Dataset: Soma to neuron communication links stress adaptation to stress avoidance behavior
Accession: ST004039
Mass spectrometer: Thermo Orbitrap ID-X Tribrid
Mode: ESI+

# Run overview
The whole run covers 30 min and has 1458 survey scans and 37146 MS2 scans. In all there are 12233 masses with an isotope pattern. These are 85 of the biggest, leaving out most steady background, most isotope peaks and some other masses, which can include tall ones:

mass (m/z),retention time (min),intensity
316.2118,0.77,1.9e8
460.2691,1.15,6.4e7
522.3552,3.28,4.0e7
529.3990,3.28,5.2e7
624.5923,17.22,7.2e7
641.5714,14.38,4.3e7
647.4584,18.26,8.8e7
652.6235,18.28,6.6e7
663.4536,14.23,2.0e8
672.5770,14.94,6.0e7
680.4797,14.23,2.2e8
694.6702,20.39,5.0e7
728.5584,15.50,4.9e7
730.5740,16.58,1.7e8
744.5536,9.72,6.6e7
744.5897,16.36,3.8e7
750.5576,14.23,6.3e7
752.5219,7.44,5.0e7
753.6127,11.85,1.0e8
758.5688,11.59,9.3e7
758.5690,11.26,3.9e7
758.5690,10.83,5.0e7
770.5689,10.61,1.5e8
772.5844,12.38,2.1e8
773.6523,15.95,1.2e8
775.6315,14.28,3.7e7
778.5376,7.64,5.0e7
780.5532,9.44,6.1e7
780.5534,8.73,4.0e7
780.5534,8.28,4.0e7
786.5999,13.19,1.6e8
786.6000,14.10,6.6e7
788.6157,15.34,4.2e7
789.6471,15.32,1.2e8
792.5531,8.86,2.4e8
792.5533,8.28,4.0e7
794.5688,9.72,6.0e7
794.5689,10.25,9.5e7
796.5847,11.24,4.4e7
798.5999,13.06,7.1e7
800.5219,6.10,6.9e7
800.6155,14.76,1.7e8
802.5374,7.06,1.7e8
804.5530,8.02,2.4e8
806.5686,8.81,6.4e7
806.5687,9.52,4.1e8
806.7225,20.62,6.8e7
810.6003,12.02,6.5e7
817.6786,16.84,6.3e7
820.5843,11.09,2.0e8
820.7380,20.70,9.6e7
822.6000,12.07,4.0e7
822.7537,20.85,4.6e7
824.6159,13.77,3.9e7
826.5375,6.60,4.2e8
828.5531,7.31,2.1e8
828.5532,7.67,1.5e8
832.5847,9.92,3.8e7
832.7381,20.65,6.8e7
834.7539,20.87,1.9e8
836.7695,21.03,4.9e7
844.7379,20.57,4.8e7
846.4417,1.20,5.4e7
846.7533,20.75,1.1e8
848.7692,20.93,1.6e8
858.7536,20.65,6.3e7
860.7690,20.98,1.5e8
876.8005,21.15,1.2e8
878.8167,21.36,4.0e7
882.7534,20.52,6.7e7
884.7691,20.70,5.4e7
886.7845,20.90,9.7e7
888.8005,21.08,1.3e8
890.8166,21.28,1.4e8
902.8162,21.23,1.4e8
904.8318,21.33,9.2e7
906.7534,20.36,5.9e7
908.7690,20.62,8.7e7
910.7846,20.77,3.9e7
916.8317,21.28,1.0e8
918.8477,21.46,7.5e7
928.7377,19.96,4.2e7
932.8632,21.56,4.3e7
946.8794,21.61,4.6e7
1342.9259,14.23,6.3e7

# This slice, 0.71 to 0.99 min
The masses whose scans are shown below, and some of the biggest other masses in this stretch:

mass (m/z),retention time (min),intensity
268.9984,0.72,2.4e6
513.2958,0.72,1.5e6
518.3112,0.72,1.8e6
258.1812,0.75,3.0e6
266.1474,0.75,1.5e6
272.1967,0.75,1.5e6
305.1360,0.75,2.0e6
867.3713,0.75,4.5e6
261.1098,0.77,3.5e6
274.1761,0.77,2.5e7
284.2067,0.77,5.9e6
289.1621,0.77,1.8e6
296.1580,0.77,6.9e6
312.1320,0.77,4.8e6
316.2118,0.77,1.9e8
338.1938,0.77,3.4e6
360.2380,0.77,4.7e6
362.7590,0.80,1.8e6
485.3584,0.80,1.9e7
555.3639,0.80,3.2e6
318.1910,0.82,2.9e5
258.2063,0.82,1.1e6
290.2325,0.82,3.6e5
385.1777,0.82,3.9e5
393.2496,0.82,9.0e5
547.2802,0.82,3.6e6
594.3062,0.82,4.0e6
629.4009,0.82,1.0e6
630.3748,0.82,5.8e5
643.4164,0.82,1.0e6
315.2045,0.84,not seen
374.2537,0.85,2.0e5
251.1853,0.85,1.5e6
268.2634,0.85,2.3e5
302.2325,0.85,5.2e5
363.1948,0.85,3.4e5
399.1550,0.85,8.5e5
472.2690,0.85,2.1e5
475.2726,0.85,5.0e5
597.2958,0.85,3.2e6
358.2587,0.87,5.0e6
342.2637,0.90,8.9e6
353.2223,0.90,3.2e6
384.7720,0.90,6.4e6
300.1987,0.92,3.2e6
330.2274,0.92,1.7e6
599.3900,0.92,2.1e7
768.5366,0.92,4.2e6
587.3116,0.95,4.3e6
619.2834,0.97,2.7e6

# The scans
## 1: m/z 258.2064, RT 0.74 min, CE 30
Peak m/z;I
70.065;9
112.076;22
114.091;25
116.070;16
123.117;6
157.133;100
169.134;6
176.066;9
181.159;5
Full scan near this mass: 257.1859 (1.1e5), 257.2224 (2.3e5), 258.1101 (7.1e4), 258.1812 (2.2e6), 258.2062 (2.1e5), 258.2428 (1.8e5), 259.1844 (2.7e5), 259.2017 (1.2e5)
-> Best ion formula, uncertain: C14H28NO3+. This scan alone may not settle the call. The spectrum may be mixed.

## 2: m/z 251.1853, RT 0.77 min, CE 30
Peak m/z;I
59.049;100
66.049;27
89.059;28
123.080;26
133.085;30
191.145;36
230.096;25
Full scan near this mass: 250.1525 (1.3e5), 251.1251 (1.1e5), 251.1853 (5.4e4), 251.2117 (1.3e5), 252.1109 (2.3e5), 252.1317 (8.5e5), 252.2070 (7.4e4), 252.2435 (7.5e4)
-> Low-mass fragments fit 133.085 C6H13O3+, 89.059 C4H9O2+, 59.049 C3H7O+. Commonly read as 133.085 (polyethylene glycol unit), 89.059 (polyethylene glycol unit), though other structures fit. Formula: undetermined. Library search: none. The spectrum may be mixed.

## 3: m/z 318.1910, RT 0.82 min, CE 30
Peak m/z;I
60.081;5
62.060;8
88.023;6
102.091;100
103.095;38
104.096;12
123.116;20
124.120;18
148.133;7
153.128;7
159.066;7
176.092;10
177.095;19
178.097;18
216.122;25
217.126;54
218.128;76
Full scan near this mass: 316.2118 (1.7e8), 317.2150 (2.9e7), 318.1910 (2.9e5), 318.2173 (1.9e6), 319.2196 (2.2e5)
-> Ion formula C15H28NO6+; adduct and structure open. This scan alone may not settle the call. The spectrum may be mixed.

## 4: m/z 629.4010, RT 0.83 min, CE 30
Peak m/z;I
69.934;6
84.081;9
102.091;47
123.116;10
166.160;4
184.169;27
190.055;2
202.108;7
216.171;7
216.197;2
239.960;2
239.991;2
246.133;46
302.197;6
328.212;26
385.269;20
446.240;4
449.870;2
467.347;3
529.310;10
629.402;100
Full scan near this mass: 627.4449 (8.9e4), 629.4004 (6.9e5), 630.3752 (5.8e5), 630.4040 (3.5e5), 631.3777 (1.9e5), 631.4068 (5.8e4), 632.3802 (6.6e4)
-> Best ion formula, uncertain: C32H57N2O10+.
Chance of each structure for C32H56N2O10 [M+H]+:
  14% CC1(C)CC(OC(=O)CCC(=O)OCCOC(=O)CCC(=O)OC2CC(C)(C)N(CCO)C(C)(C)C2)CC(C)(C)N1CCO (in silico)
  86% other
Peaks:
  84.081 C5H10N+
  102.091 C5H12NO+
  123.116 C9H15+
  166.160 C11H20N+
  184.169 C11H22NO+
  246.133 C11H20NO5+
  328.212 C17H30NO5+
  385.269 C20H37N2O5+
  467.347 C26H47N2O5+ (loss of C6H10O5)
  529.310 C26H45N2O9+ (loss of C6H12O)
  629.402 precursor

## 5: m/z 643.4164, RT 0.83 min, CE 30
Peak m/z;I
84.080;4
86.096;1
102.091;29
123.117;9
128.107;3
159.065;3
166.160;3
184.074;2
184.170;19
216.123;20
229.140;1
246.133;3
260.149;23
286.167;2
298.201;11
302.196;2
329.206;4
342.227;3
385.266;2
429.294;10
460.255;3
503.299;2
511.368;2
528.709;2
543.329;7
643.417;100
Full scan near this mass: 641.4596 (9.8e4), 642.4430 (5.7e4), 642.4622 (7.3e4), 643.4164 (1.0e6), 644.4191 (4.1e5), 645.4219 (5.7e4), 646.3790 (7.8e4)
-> Ranked ion formulas (unconfirmed): C33H59N2O10+, score 0.67. Under C33H59N2O10+: fragments: 543.329 C32H47O7+, 429.294 C22H41N2O6+, 342.227 C18H32NO5+, 329.206 C16H29N2O5+, 302.196 C15H28NO5+, 298.201 C16H28NO4+, 260.149 C12H22NO5+, 246.133 C11H20NO5+, 216.123 C10H18NO4+, 184.170 C11H22NO+, 166.160 C11H20N+, 159.065 C7H11O4+, 128.107 C7H14NO+, 123.117 C9H15+, 102.091 C5H12NO+, 86.096 C5H12N+, 84.080 C5H10N+. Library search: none.

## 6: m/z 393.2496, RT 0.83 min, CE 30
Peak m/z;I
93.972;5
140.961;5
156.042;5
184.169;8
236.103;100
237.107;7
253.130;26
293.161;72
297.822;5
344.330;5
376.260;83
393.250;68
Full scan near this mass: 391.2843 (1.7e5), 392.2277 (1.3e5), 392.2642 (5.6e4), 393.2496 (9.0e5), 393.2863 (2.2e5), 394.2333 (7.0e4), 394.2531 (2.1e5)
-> Likely formula C20H32N4O4 ([M+H]+, ion C20H33N4O4+).
Peaks:
  184.169 C11H22NO+
  236.103 C11H14N3O3+ (loss of C9H19NO)
  253.130 C13H19NO4+•
  293.161 C14H21N4O3+ (loss of C6H12O)
  393.250 precursor

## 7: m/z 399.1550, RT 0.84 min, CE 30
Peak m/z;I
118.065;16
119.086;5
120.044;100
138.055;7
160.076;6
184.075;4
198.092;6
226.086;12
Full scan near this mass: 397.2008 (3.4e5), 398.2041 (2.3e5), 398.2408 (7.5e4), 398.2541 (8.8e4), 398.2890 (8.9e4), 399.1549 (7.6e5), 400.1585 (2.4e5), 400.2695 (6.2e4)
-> Tentatively Nc1ccccc1C(=O)OCC1OC(n2ccc3ccccc32)C(O)C(O)C1O (C21H22N2O6, [M+H]+).
Chance of each structure for C21H22N2O6 [M+H]+:
  66% Nc1ccccc1C(=O)OCC1OC(n2ccc3ccccc32)C(O)C(O)C1O
  34% other
Peaks:
  118.065 C8H8N+
  119.086 C9H11+
  120.044 C7H6NO+
  138.055 C7H8NO2+
  160.076 C10H10NO+
  184.075 C12H10NO+
  198.092 C13H12NO+
  226.086 C14H12NO2+ (loss of C7H11NO4)

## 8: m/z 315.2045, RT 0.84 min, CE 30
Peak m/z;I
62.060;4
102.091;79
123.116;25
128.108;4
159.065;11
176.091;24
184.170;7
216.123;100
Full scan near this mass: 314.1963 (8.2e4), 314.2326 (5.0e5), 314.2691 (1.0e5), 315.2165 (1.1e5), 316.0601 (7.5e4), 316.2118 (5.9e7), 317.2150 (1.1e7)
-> Low-mass fragments fit 123.116 C9H15+, 102.091 C5H12NO+. Formula: undetermined. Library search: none.

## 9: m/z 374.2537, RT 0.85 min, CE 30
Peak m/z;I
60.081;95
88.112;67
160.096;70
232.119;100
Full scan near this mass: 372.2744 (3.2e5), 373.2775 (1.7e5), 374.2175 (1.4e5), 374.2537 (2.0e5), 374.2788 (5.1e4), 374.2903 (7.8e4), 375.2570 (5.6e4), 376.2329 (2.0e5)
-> Best ion formula, uncertain: C19H36NO6+. This scan alone may not settle the call. The spectrum may be mixed.
Chance of each structure for C19H35NO6 [M+H]+:
  11% Dodecanedioylcarnitine, C[N+](C)(C)C(CCC(=O)[O-])OC(=O)CCCCCCCCCCC(=O)O
  89% other
Peaks:
  60.081 C3H10N+
  88.112 C5H14N+
  160.096 C7H14NO3+

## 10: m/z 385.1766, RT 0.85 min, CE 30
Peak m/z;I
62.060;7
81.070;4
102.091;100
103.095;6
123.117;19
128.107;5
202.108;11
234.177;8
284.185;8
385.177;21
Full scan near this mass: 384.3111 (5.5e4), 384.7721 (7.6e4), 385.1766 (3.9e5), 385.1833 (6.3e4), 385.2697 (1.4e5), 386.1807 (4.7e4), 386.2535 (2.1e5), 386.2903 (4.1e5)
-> Low-mass fragments fit 128.107 C7H14NO+, 123.117 C9H15+, 102.091 C5H12NO+, 62.060 C2H8NO+. Formula: undetermined. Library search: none.

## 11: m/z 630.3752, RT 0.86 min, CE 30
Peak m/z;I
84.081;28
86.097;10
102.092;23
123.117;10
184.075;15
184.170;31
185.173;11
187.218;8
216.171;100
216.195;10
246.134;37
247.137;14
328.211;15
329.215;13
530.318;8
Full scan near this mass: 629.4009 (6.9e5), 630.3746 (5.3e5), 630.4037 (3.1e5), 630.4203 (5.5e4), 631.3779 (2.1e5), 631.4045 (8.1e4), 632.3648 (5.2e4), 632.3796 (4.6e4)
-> Low-mass fragments fit 123.117 C9H15+, 102.092 C5H12NO+, 84.081 C5H10N+. Commonly read as 84.081 (lysine or pipecolate immonium), though other structures fit. Formula: undetermined. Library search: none.

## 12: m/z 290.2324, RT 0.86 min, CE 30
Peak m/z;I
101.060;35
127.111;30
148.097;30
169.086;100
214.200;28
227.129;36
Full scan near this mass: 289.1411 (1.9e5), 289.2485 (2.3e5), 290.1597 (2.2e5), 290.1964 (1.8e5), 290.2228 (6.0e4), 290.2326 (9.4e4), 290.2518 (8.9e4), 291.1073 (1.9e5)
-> Ion formula C15H32NO4+; adduct and structure open. Another ion of the same compound would help confirm this. Much of the strong signal is not assigned to this ion. The spectrum may be mixed.

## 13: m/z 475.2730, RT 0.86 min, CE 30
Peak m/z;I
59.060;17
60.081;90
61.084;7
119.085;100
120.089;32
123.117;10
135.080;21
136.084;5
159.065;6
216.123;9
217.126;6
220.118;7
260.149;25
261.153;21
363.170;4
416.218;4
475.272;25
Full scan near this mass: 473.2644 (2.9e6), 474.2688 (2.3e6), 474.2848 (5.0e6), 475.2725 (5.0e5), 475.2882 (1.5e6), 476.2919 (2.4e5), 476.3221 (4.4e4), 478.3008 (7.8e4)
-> Low-mass fragments fit 159.065 C7H11O4+, 135.080 C9H11O+, 123.117 C9H15+, 119.085 C9H11+, 60.081 C3H10N+, 59.060 C2H7N2+. Formula: undetermined. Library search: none. The spectrum may be mixed.

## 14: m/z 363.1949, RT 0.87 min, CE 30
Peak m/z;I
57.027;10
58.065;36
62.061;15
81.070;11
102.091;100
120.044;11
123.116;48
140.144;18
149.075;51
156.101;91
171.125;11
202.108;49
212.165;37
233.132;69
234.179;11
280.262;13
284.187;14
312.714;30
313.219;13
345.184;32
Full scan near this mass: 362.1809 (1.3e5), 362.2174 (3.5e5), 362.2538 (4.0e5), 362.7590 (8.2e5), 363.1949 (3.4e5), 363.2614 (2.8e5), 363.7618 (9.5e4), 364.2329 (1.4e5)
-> Mass differences fit H2O to 345.184. Low-mass fragments fit 156.101 C8H14NO2+, 123.116 C9H15+, 102.091 C5H12NO+, 81.070 C6H9+, 58.065 C3H8N+. Formula: undetermined. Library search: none. The spectrum may be mixed.

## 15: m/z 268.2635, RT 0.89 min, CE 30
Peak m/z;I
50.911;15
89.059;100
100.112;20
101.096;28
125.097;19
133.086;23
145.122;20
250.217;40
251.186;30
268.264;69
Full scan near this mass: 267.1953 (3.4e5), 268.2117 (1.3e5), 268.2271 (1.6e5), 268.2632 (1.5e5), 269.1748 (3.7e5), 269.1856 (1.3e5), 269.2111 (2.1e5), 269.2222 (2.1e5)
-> Low-mass fragments fit 101.096 C6H13O+. Formula: undetermined. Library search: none. The spectrum may be mixed.

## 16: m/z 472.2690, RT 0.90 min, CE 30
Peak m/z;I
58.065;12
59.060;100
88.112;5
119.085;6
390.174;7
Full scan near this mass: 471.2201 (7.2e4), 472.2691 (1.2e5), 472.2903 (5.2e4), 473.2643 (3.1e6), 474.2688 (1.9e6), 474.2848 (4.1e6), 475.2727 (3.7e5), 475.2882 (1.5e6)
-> Low-mass fragments fit 119.085 C9H11+, 59.060 C2H7N2+, 58.065 C3H8N+. Formula: undetermined. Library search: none.

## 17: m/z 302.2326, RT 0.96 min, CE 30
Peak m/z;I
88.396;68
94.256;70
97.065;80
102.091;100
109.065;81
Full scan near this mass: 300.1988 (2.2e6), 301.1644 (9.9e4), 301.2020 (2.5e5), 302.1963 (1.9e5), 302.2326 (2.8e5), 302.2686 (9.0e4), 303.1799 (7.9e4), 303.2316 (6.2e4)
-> Best ion formula, uncertain: C16H32NO4+. The spectrum may be mixed.
Chance of each structure:
  9% COC1C(O)CCC2(CO2)C1C1(C)OC1CCC(C)C as [M+NH4]+
  5% COCCOCC1(CNCC2CCCC2)CC(O)C(O)C1 as [M+H]+
  86% other
Peaks:
  97.065 C6H9O+
  102.091 C5H12NO+
  109.065 C7H9O+

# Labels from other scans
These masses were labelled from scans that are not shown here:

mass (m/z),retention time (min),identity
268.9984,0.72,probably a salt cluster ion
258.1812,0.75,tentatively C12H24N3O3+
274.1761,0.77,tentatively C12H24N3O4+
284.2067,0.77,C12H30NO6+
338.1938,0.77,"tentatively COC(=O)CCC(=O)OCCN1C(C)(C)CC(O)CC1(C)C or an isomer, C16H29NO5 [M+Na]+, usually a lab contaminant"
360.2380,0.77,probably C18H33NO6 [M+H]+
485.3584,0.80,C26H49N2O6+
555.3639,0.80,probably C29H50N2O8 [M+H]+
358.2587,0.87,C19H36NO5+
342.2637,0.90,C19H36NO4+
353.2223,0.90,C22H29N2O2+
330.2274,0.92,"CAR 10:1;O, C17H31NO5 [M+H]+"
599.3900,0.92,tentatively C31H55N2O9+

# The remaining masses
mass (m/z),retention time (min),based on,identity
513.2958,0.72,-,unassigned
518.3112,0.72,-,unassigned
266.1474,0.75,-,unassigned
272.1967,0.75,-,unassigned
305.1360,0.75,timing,probably [M+K]+ of the molecule that gives 284.2067 (C12H26O6)
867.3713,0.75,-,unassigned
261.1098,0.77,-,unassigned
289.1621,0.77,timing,probably [M+Na]+ of the molecule that gives 284.2067 (C12H26O6)
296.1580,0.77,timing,probably [M+Na]+ of the molecule that gives 274.1761 (tentatively C12H23N3O4)
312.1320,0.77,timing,probably [M+K]+ of the molecule that gives 274.1761 (tentatively C12H23N3O4)
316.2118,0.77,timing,"probably [M+H]+ of the molecule that gives 338.1938 (tentatively COC(=O)CCC(=O)OCCN1C(C)(C)CC(O)CC1(C)C or an isomer), usually a lab contaminant"
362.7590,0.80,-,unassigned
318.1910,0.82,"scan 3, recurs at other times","probably C15H28NO6+ (the spectrum may be mixed) (perhaps background, or a peak's tail)"
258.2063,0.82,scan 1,tentatively C14H28NO3+ (the spectrum may be mixed)
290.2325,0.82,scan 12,probably C15H32NO4+ (the spectrum may be mixed)
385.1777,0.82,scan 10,unassigned
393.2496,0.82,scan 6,probably C20H32N4O4 [M+H]+
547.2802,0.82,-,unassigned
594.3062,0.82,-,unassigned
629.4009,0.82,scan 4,tentatively C32H57N2O10+
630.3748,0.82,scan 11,unassigned
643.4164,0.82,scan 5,unassigned
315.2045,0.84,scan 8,unassigned
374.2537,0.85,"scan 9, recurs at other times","tentatively C19H36NO6+ (the spectrum may be mixed) (perhaps background, or a peak's tail)"
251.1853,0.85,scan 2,unassigned
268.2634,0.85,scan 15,unassigned
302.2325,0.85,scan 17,tentatively C16H32NO4+ (the spectrum may be mixed)
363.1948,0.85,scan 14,unassigned
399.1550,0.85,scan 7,"tentatively Nc1ccccc1C(=O)OCC1OC(n2ccc3ccccc32)C(O)C(O)C1O, C21H22N2O6 [M+H]+"
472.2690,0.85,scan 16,unassigned
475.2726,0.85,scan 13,unassigned
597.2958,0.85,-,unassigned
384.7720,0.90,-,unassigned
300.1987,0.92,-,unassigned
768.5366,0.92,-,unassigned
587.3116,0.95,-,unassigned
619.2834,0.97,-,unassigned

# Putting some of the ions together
- At 0.77 min, 2 masses probably come from one molecule, tentatively COC(=O)CCC(=O)OCCN1C(C)(C)CC(O)CC1(C)C or an isomer (C16H29NO5), usually a lab contaminant: 338.1938 [M+Na]+ and 316.2118 [M+H]+.
- At 0.77 min, 3 masses probably come from one molecule, C12H23N3O4: 274.1761 [M+H]+, 296.1580 [M+Na]+ and 312.1320 [M+K]+.
- At 0.77 min, 3 masses probably come from one molecule, C12H26O6: 284.2067 [M+NH4]+, 289.1621 [M+Na]+ and 305.1360 [M+K]+.